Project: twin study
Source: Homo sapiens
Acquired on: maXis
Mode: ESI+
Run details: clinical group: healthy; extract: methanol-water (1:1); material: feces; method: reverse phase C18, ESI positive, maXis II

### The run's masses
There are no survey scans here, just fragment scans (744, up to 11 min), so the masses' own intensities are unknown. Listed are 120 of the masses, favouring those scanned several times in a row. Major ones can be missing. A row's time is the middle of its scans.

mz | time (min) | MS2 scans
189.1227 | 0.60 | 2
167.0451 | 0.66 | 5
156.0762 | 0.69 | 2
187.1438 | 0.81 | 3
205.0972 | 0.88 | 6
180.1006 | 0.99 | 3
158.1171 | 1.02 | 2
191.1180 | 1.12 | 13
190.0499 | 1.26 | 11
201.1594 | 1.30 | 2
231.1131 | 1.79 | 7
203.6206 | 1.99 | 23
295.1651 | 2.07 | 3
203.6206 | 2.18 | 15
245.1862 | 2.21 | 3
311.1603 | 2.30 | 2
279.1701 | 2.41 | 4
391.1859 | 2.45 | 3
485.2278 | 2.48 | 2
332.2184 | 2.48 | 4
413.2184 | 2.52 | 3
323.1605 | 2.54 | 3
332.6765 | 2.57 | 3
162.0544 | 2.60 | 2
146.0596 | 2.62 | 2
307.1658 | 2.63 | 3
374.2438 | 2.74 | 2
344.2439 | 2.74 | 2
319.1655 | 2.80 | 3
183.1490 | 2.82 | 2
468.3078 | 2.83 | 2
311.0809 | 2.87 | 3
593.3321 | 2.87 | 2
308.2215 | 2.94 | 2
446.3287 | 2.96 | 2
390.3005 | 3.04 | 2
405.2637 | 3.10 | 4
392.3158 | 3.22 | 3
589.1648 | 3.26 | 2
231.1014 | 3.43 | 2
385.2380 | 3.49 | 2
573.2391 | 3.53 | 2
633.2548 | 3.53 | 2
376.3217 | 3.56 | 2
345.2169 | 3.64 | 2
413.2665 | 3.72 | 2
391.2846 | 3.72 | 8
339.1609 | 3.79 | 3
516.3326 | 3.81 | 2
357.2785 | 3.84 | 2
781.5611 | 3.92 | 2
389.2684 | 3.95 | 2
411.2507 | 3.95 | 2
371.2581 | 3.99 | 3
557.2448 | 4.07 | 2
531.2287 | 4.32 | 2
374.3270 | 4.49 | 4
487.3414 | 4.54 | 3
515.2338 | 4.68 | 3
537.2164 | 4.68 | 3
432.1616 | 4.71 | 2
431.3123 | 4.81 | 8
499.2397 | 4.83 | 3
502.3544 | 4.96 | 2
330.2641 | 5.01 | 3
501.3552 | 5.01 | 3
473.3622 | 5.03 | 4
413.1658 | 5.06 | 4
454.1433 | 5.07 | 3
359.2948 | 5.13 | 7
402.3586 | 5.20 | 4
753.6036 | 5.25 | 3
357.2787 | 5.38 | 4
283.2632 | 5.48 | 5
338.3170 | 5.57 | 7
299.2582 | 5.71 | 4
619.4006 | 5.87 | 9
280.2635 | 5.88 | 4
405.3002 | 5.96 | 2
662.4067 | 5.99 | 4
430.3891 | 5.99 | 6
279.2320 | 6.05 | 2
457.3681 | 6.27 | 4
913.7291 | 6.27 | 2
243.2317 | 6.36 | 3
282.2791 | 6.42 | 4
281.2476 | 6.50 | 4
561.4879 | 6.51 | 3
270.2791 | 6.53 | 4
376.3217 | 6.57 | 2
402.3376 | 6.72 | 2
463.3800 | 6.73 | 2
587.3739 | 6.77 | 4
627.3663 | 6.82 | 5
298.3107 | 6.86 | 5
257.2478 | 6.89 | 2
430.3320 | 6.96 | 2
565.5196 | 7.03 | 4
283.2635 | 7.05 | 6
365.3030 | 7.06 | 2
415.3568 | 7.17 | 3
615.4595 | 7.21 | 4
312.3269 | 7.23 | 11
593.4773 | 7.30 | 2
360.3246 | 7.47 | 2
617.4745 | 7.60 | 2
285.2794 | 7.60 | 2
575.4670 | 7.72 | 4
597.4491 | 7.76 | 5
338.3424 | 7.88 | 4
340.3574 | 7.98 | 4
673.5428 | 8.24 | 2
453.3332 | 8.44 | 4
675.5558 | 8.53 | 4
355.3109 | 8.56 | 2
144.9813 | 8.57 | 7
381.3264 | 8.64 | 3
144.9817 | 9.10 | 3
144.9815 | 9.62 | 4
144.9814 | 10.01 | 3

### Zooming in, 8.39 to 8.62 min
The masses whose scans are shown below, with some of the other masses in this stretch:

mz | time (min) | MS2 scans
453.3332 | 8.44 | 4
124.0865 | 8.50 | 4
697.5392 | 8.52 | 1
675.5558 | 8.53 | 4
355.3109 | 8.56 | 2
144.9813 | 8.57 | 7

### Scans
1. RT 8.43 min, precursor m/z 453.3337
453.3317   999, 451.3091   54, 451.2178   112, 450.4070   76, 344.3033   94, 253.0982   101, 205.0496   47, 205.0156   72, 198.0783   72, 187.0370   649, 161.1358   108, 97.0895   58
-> Tentative composition C30H45O3+. A better scan would help confirm this.

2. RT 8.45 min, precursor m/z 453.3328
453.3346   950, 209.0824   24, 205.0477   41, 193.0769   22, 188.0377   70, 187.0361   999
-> Tentative composition C28H46NaO3+. Confidence 0.58.
Ranked candidates for C28H46O3 [M+Na]+: Cc1c(O)cc2c(c1C=O)OC(C)(CCCC(C)CCCC(C)CCCC(C)C)CC2: 11% | Cc1cc(O)c(C=O)c2c1OC(C)(CCCC(C)CCCC(C)CCCC(C)C)CC2: 10% | CC(=O)c1c(O)ccc2c1OC(C)(CCCC(C)CCCC(C)CCCC(C)C)CC2: 6% | CC(=O)c1cc2c(cc1O)OC(C)(CCCC(C)CCCC(C)CCCC(C)C)CC2: 4% | something else: 69%
Peak formulas, by exact mass: 187.0361 = C9H8NaO3+ | 453.3346 = C28H46NaO3+ precursor

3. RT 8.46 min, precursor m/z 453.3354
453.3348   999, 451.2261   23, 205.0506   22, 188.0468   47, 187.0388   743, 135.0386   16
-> Tentative composition C30H45O3+. A better scan would help confirm this. Confidence 0.67.
Peak formulas, by exact mass: 187.0388 = C11H7O3+ | 453.3348 = C30H45O3+ precursor

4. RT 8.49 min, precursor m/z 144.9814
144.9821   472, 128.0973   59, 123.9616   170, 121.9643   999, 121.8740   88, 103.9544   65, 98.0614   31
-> Likely inorganic or metal-containing ion. Confidence 0.80.

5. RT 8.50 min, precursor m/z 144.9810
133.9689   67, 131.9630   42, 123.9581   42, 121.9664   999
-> Likely inorganic or metal-containing ion. Confidence 0.80.

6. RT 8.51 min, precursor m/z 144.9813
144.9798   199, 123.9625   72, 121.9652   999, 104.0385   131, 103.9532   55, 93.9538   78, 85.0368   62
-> Likely inorganic or metal-containing ion. Confidence 0.80.

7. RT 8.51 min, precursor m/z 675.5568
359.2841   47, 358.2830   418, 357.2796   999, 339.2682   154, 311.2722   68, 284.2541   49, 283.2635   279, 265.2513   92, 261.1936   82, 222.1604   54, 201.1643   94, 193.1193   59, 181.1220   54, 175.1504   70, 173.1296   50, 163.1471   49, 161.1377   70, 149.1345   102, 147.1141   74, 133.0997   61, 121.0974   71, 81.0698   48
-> The ion is C42H75O6+. Confidence 0.90.
Peak formulas, by exact mass: 81.0698 = C6H9+ | 133.0997 = C10H13+ | 163.1471 = C12H19+ | 181.1220 = C11H17O2+ | 201.1643 = C15H21+ | 265.2513 = C18H33O+ | 283.2635 = C18H35O2+ | 311.2722 = C23H35+ | 339.2682 = C24H35O+ | 357.2796 = C24H37O2+

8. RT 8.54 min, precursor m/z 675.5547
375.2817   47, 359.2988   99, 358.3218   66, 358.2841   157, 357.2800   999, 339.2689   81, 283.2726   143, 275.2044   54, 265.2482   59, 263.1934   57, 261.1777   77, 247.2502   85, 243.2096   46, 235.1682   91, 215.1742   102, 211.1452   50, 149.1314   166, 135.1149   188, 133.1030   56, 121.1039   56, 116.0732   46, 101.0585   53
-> Tentative composition C42H75O6+. A better scan would help confirm this.

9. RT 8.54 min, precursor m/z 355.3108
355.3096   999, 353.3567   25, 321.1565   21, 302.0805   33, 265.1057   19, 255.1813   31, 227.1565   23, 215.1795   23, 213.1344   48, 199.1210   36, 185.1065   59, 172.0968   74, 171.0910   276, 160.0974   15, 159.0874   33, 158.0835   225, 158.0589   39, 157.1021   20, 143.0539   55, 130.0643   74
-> Tentative composition C24H39N2+. Confidence 0.75.
Ranked candidates for C24H38N2 [M+H]+: 2-heptadec-1-enyl-1H-benzimidazole, CCCCCCCCCCCCCCCC=Cc1nc2ccccc2[nH]1: 13% | 2-(2-methylbutan-2-yl)-6-(5-methyldecan-5-yl)quinoxaline, CCCCCC(C)(CCCC)c1ccc2nc(C(C)(C)CC)cnc2c1: 4% | something else: 83%
Peak formulas, by exact mass: 130.0643 = C9H8N+ | 158.0835 = C10H10N2+• | 171.0910 = C11H11N2+ | 185.1065 = C12H13N2+ | 199.1210 = C13H15N2+ | 215.1795 = C16H23+ | 355.3096 = C24H39N2+ precursor

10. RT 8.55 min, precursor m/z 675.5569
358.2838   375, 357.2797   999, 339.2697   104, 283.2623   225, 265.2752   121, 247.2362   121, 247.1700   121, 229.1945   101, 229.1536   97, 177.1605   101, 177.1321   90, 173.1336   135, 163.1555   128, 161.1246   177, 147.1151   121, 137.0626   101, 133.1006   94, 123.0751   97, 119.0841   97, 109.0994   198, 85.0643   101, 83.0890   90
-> Tentative composition C42H75O6+. Confidence 0.80.
Peak formulas, by exact mass: 85.0643 = C5H9O+ | 119.0841 = C9H11+ | 133.1006 = C10H13+ | 229.1945 = C17H25+ | 247.1700 = C16H23O2+ | 283.2623 = C18H35O2+ | 357.2797 = C24H37O2+

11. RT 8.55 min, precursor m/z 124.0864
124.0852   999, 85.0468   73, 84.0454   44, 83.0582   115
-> Tentative composition C6H10N3+. A better scan would help confirm this.

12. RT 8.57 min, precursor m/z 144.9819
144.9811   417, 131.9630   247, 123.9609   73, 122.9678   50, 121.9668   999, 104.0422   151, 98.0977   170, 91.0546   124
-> Likely inorganic or metal-containing ion. Confidence 0.80.

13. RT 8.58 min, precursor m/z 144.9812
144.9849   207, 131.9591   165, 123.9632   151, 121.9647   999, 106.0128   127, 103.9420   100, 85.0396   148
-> Likely inorganic or metal-containing ion. Confidence 0.80.

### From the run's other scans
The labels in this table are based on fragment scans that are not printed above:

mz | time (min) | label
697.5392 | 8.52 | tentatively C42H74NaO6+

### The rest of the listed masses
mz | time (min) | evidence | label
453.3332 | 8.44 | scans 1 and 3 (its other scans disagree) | tentatively C30H45O3+
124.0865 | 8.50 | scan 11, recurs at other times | tentatively C6H10N3+ (perhaps background, or a peak's tail)
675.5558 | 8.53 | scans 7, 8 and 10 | C42H75O6+
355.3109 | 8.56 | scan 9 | tentatively C24H39N2+
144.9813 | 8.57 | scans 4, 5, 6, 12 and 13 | probably an inorganic or metal-containing ion